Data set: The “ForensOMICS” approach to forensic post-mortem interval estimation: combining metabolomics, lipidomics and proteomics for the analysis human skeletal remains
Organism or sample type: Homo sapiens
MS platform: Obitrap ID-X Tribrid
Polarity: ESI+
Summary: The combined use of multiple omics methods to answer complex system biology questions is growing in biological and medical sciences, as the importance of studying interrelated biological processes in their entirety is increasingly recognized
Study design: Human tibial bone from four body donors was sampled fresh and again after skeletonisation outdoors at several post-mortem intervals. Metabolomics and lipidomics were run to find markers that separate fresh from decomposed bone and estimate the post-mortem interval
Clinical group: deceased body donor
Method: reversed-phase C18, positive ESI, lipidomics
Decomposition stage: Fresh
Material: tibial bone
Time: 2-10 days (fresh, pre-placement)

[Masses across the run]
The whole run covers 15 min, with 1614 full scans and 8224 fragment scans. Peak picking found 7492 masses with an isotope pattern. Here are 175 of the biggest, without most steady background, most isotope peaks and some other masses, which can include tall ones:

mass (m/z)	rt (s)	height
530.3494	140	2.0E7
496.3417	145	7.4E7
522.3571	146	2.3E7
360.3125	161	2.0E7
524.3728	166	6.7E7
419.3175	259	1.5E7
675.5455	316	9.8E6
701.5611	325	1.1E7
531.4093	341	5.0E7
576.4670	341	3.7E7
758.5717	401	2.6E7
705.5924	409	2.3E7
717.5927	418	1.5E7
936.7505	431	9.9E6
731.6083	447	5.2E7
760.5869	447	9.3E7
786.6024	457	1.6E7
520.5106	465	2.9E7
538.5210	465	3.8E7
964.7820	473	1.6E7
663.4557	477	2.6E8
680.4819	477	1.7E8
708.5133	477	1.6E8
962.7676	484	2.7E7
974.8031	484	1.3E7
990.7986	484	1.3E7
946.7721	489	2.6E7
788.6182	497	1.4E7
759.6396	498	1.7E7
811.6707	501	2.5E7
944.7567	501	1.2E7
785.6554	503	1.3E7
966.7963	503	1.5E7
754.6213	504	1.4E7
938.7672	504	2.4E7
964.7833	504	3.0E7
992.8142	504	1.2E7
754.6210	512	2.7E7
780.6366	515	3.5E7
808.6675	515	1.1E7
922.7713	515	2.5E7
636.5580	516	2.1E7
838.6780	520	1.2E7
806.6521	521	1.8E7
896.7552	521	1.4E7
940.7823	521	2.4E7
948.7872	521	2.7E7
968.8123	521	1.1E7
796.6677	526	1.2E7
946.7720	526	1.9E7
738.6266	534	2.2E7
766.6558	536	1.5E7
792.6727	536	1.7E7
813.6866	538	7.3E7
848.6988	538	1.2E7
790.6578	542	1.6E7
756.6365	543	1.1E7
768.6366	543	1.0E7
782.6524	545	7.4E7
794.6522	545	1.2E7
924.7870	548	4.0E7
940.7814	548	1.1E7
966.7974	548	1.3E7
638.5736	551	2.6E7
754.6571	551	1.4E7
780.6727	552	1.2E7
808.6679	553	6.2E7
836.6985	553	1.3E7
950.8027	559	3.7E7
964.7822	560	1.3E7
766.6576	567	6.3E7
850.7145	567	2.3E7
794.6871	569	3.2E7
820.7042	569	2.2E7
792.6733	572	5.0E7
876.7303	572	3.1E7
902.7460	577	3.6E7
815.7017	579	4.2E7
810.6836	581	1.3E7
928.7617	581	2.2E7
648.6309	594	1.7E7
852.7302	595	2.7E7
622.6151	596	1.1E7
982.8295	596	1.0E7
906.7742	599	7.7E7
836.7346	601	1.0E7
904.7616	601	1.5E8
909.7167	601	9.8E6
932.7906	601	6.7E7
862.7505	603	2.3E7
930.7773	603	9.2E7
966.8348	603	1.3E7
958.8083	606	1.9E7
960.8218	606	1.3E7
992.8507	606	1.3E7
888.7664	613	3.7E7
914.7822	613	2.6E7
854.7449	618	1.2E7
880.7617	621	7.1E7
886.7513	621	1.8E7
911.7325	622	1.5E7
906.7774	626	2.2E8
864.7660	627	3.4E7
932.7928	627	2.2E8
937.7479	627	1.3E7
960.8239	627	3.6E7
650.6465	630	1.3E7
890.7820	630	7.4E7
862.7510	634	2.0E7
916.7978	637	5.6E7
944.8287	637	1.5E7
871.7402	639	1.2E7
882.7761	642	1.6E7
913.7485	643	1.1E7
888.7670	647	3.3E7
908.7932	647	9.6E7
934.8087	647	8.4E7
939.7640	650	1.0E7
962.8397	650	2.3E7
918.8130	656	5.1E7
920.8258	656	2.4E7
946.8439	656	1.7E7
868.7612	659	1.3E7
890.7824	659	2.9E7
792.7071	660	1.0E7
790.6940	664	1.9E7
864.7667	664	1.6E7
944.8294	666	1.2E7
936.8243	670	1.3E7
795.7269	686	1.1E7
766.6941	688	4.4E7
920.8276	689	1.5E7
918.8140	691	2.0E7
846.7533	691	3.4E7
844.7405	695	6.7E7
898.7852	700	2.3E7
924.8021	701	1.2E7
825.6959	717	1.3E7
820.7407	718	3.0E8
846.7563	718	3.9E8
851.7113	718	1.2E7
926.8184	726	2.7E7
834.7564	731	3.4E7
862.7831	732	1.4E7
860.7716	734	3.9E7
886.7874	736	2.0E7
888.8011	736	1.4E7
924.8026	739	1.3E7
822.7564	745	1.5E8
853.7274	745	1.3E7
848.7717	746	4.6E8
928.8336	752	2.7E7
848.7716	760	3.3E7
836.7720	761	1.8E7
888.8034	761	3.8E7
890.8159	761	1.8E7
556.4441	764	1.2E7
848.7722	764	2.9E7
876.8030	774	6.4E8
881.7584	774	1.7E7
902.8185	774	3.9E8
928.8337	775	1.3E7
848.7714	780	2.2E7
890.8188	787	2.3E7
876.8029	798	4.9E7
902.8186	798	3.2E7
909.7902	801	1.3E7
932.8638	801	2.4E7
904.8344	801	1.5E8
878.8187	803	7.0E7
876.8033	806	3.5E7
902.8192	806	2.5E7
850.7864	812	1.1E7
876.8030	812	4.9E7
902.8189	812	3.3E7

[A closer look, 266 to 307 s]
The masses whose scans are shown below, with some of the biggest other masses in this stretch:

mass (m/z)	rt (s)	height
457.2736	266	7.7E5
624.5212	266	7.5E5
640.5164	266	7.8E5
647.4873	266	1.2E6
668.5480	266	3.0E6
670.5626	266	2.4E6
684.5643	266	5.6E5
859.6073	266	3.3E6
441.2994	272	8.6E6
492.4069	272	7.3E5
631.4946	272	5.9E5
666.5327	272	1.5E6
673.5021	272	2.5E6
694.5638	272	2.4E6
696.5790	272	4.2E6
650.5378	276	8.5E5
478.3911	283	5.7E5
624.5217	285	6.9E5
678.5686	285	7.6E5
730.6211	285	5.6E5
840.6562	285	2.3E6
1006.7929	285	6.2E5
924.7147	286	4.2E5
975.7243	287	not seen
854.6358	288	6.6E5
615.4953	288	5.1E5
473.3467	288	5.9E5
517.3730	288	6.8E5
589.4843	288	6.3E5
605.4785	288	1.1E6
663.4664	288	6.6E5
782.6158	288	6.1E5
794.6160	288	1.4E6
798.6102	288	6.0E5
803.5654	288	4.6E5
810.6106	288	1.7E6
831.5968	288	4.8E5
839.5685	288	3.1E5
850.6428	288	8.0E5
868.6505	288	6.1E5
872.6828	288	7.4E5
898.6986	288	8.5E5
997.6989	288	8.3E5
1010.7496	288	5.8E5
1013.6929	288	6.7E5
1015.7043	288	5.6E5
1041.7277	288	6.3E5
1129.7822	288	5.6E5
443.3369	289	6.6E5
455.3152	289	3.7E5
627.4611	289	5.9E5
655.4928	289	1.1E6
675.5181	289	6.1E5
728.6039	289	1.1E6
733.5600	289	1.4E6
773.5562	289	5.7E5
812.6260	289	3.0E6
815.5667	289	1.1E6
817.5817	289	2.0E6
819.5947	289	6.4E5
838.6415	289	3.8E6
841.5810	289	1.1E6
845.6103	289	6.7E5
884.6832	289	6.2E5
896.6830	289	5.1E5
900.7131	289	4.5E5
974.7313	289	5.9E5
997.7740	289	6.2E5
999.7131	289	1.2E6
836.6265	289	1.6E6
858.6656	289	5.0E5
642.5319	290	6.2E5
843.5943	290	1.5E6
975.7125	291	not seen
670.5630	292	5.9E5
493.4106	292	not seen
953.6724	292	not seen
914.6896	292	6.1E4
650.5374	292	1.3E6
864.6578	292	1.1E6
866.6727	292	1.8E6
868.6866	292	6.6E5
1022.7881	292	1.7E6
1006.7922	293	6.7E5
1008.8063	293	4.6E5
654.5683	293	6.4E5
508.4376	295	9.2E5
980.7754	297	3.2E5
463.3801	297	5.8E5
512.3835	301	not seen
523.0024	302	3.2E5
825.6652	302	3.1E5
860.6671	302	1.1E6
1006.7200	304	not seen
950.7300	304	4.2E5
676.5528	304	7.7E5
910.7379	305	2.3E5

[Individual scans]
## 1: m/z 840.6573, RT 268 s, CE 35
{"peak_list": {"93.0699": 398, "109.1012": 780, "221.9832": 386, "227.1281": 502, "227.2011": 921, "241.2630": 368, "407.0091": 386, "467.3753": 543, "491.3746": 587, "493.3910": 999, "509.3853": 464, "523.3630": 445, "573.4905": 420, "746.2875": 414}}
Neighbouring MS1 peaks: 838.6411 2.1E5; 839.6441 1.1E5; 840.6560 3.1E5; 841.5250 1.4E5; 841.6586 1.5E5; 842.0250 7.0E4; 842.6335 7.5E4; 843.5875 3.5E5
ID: A weak lead: HexCer 42:2;O5, C48H91NO11, [M+H-H2O]+. Confidence 0.59.
Fragment ions:
93.0699 C7H9+
109.1012 C8H13+
227.1281 C12H19O4+
227.2011 C14H27O2+
467.3753 C28H51O5+
491.3746 C30H51O5+
493.3910 C30H53O5+
509.3853 C30H53O6+
523.3630 C30H51O7+
573.4905 C37H65O4+

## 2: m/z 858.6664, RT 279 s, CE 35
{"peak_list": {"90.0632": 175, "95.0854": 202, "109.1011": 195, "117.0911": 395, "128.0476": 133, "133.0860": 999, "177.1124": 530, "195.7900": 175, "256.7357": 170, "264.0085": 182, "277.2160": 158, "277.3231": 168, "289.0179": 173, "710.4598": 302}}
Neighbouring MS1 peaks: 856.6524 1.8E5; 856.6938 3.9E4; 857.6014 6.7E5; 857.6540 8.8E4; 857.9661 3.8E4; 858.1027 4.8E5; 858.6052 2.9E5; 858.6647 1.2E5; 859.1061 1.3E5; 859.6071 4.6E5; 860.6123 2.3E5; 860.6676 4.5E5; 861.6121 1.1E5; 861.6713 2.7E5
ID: Low-mass fragments fit 117.0911 C6H13O2+, 109.1011 C8H13+, 95.0854 C7H11+. No confident formula. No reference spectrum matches. The spectrum may be mixed.

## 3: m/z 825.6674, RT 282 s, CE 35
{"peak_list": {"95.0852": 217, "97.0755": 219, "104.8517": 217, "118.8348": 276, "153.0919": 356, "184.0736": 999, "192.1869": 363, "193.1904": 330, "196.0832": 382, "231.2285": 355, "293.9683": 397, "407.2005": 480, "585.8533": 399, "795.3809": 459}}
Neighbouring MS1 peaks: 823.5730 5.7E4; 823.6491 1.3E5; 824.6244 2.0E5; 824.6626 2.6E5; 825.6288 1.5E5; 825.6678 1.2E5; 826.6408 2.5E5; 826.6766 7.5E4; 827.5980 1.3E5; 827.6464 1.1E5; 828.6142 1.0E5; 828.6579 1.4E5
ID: Low-mass fragments fit 97.0755 C5H9N2+, 95.0852 C7H11+. No confident formula. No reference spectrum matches. The spectrum may be mixed.

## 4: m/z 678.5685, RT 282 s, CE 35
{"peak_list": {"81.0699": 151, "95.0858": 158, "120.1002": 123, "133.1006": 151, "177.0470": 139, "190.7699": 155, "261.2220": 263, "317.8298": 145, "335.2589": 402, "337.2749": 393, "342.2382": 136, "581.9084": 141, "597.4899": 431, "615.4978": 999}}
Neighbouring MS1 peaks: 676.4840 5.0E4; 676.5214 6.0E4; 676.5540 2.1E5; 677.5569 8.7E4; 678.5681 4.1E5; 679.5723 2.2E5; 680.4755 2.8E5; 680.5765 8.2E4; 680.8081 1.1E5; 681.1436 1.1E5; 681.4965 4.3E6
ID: Likely formula C41H72O6 ([M+NH4]+, ion C41H76NO6+). Confidence 0.93. Likely class: Glycerolipids.
Fragment ions:
81.0699 C6H9+
95.0858 C7H11+
261.2220 C18H29O+
335.2589 C21H35O3+
337.2749 C21H37O3+
597.4899 C39H65O4+
615.4978 C39H67O5+

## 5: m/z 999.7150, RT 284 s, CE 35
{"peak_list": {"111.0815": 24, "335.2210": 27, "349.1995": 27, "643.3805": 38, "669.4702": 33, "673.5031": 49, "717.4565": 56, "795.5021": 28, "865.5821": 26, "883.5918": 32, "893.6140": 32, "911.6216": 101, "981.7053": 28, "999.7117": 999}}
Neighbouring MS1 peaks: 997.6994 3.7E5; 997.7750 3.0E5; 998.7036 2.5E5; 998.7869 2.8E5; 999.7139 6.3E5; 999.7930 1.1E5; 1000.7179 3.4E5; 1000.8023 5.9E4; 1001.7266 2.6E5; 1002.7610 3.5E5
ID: Losses from the precursor: H2O to 981.7053. No confident formula. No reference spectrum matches.

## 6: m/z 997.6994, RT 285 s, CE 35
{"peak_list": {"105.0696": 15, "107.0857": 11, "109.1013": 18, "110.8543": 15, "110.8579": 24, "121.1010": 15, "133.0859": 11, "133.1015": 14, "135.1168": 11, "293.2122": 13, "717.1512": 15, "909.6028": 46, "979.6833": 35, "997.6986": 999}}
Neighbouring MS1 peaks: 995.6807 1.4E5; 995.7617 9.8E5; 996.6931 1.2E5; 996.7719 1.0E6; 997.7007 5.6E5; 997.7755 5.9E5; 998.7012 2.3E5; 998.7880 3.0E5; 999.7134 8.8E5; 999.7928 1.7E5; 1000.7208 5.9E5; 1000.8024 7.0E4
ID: Low-mass fragments fit 135.1168 C10H15+, 121.1010 C9H13+, 109.1013 C8H13+, 107.0857 C8H11+, 105.0696 C8H9+. No confident formula. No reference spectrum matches. The spectrum may be mixed.

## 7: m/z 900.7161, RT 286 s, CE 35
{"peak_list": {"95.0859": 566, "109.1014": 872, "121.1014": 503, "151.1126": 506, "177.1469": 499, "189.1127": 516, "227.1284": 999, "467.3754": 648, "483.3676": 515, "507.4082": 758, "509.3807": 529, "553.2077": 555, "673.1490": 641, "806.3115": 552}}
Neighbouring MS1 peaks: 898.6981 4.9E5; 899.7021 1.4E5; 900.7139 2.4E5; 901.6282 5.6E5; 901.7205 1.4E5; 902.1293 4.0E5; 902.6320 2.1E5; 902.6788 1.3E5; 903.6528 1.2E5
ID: Low-mass fragments fit 121.1014 C9H13+, 109.1014 C8H13+, 95.0859 C7H11+. No confident formula. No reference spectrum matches.

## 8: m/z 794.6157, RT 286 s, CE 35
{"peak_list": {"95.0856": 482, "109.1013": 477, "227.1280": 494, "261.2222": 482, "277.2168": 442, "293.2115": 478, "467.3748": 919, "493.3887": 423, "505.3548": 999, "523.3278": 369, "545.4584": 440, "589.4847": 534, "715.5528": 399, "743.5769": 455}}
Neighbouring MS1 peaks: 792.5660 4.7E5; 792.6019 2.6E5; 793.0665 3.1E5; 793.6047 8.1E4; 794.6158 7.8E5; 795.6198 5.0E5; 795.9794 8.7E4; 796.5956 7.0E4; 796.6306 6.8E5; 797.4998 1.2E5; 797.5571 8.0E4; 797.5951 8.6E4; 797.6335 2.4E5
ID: Best ion formula, uncertain: C46H84NO9+. This ion alone may not settle the call. Confidence 0.80.
Fragment ions:
95.0856 C7H11+
109.1013 C8H13+
227.1280 C12H19O4+
261.2222 C18H29O+
277.2168 C18H29O2+
293.2115 C18H29O3+
467.3748 C28H51O5+
493.3887 C30H53O5+
505.3548 C30H49O6+
523.3278 C29H47O8+
545.4584 C35H61O4+
589.4847 C37H65O5+
715.5528 C44H75O7+

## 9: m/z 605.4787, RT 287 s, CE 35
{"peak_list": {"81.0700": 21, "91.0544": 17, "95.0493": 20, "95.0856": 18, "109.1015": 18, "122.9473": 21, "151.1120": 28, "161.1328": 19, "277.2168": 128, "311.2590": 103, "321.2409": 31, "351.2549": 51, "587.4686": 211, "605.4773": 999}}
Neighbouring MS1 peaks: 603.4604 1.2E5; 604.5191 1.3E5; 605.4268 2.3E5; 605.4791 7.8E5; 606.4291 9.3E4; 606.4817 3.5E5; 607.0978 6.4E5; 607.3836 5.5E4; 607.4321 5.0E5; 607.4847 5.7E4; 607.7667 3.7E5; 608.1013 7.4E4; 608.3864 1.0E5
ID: Composition C37H65O6+; not identified further. Confidence 0.97. Likely class: Glycerolipids.
Fragment ions:
81.0700 C6H9+
91.0544 C7H7+
95.0493 C6H7O+
95.0856 C7H11+
109.1015 C8H13+
151.1120 C10H15O+
161.1328 C12H17+
277.2168 C18H29O2+
311.2590 C19H35O3+
587.4686 C37H63O5+
605.4773 precursor

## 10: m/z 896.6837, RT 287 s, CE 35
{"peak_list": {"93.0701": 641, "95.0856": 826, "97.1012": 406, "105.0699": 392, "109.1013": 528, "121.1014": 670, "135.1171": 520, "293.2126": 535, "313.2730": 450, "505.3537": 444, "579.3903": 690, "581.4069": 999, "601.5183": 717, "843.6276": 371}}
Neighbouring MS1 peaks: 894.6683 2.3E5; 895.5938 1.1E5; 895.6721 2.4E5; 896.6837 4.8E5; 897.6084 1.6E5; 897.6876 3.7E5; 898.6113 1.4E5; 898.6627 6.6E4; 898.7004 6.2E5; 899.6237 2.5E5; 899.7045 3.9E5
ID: Low-mass fragments fit 135.1171 C10H15+, 121.1014 C9H13+, 109.1013 C8H13+, 105.0699 C8H9+, 97.1012 C7H13+, 95.0856 C7H11+, 93.0701 C7H9+. No confident formula. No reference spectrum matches.

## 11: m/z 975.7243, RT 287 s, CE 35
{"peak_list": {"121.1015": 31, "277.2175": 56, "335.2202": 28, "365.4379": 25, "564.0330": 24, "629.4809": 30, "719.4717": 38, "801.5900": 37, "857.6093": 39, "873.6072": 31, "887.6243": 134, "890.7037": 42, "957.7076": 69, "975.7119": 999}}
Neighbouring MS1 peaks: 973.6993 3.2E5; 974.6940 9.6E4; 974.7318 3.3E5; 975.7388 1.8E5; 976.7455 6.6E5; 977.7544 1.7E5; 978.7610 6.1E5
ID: Low-mass fragments fit 121.1015 C9H13+. No confident formula. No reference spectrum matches.

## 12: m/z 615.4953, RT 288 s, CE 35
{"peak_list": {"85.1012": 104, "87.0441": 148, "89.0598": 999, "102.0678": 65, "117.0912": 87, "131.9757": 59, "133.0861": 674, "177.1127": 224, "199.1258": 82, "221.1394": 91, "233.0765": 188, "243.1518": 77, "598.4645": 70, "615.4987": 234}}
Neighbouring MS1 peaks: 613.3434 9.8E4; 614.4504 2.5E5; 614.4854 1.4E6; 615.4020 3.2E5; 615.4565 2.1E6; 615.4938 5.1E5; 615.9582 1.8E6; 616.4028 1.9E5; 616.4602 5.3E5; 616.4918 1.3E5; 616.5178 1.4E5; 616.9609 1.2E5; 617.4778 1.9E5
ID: Low-mass fragments fit 117.0912 C6H13O2+, 89.0598 C4H9O2+, 87.0441 C4H7O2+, 85.1012 C6H13+. Tentative formulas, best first: C34H67N2O7+, score 0.48. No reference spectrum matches. The spectrum may be mixed.

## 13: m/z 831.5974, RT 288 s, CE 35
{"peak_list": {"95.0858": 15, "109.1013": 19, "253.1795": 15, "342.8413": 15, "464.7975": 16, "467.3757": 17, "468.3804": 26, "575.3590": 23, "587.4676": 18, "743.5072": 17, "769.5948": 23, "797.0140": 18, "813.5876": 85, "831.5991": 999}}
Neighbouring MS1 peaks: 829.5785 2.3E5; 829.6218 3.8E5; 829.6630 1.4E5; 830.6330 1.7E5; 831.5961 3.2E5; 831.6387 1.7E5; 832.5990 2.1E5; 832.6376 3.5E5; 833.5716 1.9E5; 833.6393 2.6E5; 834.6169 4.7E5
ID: Losses from the precursor: H2O to 813.5876. Low-mass fragments fit 109.1013 C8H13+, 95.0858 C7H11+. No confident formula. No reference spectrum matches.

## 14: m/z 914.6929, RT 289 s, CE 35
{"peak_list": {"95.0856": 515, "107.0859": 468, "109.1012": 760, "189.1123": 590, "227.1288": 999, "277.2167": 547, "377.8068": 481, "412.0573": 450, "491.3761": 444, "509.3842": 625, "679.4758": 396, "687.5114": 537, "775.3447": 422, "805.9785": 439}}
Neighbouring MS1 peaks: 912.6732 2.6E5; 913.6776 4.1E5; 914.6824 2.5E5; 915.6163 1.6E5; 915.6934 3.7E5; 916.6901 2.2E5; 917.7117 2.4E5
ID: Low-mass fragments fit 109.1012 C8H13+, 107.0859 C8H11+, 95.0856 C7H11+. No confident formula. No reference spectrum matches.

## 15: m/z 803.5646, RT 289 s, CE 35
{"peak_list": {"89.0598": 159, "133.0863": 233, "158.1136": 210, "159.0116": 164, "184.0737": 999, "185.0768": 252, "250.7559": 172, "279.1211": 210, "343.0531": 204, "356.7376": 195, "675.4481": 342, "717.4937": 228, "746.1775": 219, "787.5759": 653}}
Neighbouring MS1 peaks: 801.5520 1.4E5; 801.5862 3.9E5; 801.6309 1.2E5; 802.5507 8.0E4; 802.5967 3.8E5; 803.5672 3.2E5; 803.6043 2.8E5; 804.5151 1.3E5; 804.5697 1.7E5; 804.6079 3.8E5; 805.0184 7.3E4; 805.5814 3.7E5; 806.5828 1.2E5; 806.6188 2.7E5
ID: Low-mass fragments fit 89.0598 C4H9O2+. No confident formula. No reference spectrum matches.

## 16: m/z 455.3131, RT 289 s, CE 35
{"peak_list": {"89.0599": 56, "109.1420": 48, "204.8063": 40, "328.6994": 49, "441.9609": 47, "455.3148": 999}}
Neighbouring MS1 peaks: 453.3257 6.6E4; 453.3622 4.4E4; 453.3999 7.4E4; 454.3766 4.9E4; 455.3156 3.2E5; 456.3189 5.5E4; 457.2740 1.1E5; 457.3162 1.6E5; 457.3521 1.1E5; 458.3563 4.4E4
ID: Best ion formula, uncertain: C27H44NaO4+. This ion alone may not settle the call.

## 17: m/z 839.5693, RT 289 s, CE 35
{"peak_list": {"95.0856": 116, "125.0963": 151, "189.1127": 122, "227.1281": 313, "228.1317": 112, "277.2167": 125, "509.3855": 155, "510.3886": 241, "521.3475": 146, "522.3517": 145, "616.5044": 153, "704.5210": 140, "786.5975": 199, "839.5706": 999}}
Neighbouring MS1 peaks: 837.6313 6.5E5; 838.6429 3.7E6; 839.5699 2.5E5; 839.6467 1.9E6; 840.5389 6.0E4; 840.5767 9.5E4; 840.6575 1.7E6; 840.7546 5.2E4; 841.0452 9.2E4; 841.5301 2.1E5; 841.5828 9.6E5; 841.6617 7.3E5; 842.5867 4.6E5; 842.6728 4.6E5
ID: Low-mass fragments fit 125.0963 C8H13O+, 95.0856 C7H11+. No confident formula. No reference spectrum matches. The spectrum may be mixed.

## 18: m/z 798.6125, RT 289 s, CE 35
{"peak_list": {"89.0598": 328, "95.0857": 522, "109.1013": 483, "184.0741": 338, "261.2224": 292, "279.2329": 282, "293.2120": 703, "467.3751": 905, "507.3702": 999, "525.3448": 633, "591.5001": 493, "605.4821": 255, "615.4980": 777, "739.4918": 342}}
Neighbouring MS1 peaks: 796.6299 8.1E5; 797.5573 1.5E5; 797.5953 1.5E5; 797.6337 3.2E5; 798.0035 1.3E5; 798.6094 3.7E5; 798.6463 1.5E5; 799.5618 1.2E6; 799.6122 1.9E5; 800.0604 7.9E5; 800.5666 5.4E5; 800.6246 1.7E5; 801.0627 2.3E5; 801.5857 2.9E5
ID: Low-mass fragments fit 109.1013 C8H13+, 95.0857 C7H11+, 89.0598 C4H9O2+. No confident formula. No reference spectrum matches.

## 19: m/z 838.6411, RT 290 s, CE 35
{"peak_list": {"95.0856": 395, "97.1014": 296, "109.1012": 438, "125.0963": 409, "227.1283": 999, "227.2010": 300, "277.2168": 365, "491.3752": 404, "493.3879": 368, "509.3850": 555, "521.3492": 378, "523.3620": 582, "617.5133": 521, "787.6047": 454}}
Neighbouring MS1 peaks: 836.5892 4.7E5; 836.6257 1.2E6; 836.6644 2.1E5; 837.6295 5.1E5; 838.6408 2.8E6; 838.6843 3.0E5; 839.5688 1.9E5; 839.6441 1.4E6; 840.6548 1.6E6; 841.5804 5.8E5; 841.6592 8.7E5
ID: Low-mass fragments fit 125.0963 C8H13O+, 109.1012 C8H13+, 97.1014 C7H13+, 95.0856 C7H11+. No confident formula. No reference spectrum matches.

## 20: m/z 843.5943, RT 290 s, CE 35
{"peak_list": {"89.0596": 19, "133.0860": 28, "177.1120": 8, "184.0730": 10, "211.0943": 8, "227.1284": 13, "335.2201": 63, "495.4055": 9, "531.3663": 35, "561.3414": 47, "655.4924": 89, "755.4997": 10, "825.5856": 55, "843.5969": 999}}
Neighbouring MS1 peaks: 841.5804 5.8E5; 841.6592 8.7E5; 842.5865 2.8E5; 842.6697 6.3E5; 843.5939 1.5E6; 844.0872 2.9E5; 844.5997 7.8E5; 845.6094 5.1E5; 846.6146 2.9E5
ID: Low-mass fragments fit 89.0596 C4H9O2+. No confident formula. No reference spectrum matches.

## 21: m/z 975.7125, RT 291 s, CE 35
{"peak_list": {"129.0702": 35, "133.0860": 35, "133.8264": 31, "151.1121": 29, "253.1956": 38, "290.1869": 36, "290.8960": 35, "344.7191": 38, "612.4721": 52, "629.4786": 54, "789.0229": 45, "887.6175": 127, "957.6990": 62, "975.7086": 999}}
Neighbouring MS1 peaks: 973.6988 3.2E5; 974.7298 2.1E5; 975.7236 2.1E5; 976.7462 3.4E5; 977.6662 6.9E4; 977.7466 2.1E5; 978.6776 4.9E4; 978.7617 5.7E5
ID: Losses from the precursor: H2O to 957.6990. Low-mass fragments fit 151.1121 C10H15O+, 129.0702 C10H9+. No confident formula. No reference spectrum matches.

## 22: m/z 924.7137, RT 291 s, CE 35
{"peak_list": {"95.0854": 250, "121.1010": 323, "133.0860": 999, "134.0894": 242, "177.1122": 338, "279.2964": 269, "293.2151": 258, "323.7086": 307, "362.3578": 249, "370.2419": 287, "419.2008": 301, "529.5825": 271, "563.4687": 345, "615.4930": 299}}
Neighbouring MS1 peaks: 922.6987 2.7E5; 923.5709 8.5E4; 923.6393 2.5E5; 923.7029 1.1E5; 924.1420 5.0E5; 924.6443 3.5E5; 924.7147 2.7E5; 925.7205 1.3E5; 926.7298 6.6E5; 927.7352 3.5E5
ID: Low-mass fragments fit 121.1010 C9H13+, 95.0854 C7H11+. No confident formula. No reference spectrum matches. The spectrum may be mixed.

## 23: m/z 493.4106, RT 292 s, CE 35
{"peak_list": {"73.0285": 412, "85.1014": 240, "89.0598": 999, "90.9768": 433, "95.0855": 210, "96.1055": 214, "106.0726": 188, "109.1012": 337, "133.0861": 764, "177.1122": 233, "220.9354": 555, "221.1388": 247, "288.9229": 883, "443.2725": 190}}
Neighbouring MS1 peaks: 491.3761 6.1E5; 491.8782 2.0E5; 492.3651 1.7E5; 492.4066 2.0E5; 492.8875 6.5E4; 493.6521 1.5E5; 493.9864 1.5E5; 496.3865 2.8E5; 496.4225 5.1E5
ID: Low-mass fragments fit 109.1012 C8H13+, 95.0855 C7H11+, 89.0598 C4H9O2+, 85.1014 C6H13+, 73.0285 C3H5O2+. No confident formula. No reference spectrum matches.

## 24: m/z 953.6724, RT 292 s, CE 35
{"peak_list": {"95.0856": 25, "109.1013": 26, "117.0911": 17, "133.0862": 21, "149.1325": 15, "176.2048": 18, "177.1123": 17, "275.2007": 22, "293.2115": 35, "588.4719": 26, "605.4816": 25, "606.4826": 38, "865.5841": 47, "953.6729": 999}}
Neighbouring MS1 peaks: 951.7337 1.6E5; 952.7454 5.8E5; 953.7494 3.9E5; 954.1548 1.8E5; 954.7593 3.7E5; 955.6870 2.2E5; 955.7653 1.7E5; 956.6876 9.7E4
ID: Low-mass fragments fit 149.1325 C11H17+, 117.0911 C6H13O2+, 109.1013 C8H13+, 95.0856 C7H11+. No confident formula. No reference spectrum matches.

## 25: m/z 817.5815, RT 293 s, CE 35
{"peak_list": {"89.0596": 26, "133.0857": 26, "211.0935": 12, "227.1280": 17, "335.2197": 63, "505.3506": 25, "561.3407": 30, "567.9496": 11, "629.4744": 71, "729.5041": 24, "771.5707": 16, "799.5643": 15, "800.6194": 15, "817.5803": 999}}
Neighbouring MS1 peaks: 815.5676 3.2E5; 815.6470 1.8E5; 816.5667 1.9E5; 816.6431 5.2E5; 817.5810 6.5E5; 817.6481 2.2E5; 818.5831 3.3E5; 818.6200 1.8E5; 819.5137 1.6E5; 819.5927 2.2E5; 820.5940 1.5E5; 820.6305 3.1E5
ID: Likely formula C46H82O10 ([M+Na]+, ion C46H82NaO10+). This ion alone may not settle the call. Confidence 0.77.
Fragment ions:
211.0935 C9H16NaO4+
227.1280 C12H19O4+
335.2197 C18H32NaO4+
505.3506 C28H50NaO6+
561.3407 C30H50NaO8+
629.4744 C37H66NaO6+
817.5803 precursor

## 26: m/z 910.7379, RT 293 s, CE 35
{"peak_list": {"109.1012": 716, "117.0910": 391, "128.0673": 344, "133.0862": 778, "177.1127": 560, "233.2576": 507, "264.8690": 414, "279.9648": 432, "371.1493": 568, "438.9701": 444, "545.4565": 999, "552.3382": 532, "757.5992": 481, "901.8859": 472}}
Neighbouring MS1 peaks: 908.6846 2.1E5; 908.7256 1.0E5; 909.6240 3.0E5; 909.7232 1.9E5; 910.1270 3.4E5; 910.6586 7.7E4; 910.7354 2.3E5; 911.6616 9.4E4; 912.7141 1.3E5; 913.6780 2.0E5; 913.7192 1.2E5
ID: Low-mass fragments fit 117.0910 C6H13O2+, 109.1012 C8H13+. No confident formula. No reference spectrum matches. The spectrum may be mixed.

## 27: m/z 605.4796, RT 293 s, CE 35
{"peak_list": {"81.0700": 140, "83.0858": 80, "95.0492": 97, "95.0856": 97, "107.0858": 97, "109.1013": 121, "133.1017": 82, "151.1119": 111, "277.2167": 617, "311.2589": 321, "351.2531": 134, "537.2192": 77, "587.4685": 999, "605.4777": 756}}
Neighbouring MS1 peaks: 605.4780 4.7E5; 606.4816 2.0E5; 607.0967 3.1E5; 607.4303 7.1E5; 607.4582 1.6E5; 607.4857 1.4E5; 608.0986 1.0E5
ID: Composition C37H65O6+; not identified further. Confidence 0.97. Likely class: Glycerolipids.
Fragment ions:
81.0700 C6H9+
83.0858 C6H11+
95.0492 C6H7O+
95.0856 C7H11+
107.0858 C8H11+
109.1013 C8H13+
151.1119 C10H15O+
277.2167 C18H29O2+
311.2589 C19H35O3+
351.2531 C21H35O4+
587.4685 C37H63O5+
605.4777 precursor

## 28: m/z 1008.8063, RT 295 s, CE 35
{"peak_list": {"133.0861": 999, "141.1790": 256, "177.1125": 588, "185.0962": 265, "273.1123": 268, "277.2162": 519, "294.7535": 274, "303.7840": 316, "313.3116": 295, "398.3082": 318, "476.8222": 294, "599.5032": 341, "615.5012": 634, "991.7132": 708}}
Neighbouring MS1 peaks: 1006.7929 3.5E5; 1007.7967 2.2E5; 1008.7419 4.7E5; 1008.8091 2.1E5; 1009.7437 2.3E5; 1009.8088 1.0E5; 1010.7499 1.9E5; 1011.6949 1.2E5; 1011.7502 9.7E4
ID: No confident formula. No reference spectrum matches. The spectrum may be mixed.

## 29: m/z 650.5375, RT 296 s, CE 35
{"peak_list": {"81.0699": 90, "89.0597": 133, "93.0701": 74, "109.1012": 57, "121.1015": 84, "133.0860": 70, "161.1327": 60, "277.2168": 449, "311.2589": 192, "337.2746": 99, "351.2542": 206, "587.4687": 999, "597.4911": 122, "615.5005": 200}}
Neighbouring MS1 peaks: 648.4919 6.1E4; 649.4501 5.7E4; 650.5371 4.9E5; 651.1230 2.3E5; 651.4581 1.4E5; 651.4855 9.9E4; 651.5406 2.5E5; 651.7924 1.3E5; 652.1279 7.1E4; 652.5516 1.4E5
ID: Likely formula C39H68O6 ([M+NH4]+, ion C39H72NO6+). Confidence 0.73. Likely class: Glycerolipids.
Fragment ions:
81.0699 C6H9+
93.0701 C7H9+
109.1012 C8H13+
121.1015 C9H13+
161.1327 C12H17+
277.2168 C18H29O2+
311.2589 C19H35O3+
337.2746 C21H37O3+
351.2542 C21H35O4+
587.4687 C37H63O5+
615.5005 C39H67O5+

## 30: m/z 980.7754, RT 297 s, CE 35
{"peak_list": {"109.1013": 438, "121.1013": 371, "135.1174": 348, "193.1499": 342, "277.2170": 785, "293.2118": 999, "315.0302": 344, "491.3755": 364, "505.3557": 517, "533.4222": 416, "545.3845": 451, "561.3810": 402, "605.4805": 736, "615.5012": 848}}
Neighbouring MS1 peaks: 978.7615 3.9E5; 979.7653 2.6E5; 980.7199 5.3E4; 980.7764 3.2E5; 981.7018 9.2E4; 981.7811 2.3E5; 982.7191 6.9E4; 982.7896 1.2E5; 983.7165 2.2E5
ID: Low-mass fragments fit 135.1174 C10H15+, 121.1013 C9H13+, 109.1013 C8H13+. No confident formula. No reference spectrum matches.

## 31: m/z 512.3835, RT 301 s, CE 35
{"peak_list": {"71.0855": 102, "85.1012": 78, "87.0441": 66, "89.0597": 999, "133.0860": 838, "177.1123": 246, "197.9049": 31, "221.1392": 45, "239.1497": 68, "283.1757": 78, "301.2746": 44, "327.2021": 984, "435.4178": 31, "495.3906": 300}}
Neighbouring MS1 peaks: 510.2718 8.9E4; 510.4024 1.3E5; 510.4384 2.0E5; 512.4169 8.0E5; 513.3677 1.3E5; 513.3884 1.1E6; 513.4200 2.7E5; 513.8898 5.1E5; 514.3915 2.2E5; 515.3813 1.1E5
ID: Low-mass fragments fit 89.0597 C4H9O2+, 87.0441 C4H7O2+, 85.1012 C6H13+, 71.0855 C5H11+. No confident formula. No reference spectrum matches.

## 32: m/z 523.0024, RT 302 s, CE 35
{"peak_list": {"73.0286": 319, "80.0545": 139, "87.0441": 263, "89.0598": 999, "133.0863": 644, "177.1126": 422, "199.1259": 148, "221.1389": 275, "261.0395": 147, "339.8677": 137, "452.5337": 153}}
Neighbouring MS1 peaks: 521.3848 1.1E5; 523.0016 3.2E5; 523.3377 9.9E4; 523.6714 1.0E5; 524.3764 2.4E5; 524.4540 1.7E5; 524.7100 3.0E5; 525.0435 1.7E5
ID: Low-mass fragments fit 89.0598 C4H9O2+, 87.0441 C4H7O2+, 73.0286 C3H5O2+. No confident formula. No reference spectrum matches.

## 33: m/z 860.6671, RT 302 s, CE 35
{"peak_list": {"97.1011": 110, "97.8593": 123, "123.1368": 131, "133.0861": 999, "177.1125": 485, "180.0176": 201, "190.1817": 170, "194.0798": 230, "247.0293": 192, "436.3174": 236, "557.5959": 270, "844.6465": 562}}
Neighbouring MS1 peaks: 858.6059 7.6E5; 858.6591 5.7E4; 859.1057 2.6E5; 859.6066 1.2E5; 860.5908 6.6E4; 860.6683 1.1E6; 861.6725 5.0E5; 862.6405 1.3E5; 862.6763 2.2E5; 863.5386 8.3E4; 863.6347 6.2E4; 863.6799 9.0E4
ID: Low-mass fragments fit 97.1011 C7H13+. No confident formula. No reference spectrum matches.

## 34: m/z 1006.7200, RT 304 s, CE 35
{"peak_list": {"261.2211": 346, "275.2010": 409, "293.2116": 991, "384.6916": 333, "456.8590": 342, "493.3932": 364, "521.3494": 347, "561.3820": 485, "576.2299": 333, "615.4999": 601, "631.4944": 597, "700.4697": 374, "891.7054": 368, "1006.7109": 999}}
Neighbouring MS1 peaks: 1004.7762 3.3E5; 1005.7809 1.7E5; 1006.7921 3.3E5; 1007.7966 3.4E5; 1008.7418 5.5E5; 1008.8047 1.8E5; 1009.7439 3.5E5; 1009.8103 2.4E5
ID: No confident formula. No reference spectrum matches.

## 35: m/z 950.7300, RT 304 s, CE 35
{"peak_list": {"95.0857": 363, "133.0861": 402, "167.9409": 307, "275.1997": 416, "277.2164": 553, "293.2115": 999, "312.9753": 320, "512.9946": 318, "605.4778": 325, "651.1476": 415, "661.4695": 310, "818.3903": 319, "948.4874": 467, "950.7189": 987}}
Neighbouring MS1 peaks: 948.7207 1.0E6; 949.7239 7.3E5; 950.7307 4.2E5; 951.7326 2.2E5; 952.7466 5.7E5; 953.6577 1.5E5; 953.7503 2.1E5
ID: Low-mass fragments fit 95.0857 C7H11+. No confident formula. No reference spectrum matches.

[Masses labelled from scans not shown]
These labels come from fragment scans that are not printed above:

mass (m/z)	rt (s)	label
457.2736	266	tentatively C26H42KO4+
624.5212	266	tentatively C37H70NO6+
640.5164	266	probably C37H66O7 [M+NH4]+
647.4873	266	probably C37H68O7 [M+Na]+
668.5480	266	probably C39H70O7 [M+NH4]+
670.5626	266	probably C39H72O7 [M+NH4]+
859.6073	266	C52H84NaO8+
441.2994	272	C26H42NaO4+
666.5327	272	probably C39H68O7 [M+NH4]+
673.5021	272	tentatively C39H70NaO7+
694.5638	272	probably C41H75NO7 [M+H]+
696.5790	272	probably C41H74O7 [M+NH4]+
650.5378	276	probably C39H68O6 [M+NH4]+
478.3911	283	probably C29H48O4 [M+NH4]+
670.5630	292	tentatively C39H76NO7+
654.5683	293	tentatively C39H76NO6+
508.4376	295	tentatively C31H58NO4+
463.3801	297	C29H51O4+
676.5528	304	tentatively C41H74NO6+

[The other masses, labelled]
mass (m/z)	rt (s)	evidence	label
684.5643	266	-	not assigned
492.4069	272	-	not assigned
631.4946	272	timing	probably [M+H-H2O]+ of the molecule that gives 666.5327 (C39H68O7)
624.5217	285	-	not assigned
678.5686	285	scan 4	probably C41H72O6 [M+NH4]+
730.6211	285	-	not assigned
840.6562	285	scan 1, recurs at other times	tentatively HexCer 42:2;O5, C48H91NO11 [M+H-H2O]+ (perhaps background, or a peak's tail)
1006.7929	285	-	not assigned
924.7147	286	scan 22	not assigned
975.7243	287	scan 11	not assigned
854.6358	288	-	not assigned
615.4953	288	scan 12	not assigned
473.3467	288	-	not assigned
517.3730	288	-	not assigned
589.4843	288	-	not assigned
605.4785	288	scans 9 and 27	C37H65O6+
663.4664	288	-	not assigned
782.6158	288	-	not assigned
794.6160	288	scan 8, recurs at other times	tentatively C46H84NO9+ (perhaps background, or a peak's tail)
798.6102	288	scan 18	not assigned
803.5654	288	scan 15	not assigned
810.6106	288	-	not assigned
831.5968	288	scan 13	not assigned
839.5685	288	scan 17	not assigned
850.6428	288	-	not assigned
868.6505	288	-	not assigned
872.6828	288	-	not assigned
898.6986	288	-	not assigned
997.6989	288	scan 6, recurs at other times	not assigned (perhaps background, or a peak's tail)
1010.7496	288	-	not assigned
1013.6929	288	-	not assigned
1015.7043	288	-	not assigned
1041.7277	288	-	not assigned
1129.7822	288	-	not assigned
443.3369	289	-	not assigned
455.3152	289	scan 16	tentatively C27H44NaO4+
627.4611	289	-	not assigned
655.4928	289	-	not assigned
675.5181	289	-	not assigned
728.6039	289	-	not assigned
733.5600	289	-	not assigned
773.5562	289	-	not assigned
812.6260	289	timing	probably [M+NH4]+ of the molecule that gives 817.5817 (C46H82O10)
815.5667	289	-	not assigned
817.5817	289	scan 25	probably C46H82O10 [M+Na]+
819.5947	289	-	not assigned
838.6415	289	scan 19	not assigned
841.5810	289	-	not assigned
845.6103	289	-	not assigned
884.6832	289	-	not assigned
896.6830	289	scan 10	not assigned
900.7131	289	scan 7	not assigned
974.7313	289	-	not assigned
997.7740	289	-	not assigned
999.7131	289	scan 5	not assigned
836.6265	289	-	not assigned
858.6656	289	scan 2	not assigned
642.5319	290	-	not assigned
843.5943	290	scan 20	not assigned
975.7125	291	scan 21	not assigned
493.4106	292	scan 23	not assigned
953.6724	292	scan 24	not assigned
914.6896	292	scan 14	not assigned
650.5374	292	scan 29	probably C39H68O6 [M+NH4]+
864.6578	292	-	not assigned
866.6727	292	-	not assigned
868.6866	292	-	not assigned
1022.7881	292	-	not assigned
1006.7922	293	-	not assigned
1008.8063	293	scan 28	not assigned
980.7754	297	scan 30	not assigned
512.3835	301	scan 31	not assigned
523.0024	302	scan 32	not assigned
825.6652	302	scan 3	not assigned
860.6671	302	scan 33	not assigned
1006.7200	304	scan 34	not assigned
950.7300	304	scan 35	not assigned
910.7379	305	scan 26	not assigned

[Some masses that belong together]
- At 272 s, 2 masses probably come from one molecule, C39H68O7: 666.5327 [M+NH4]+ and 631.4946 [M+H-H2O]+.
- At 289 s, 2 masses probably come from one molecule, C46H82O10: 817.5817 [M+Na]+ and 812.6260 [M+NH4]+.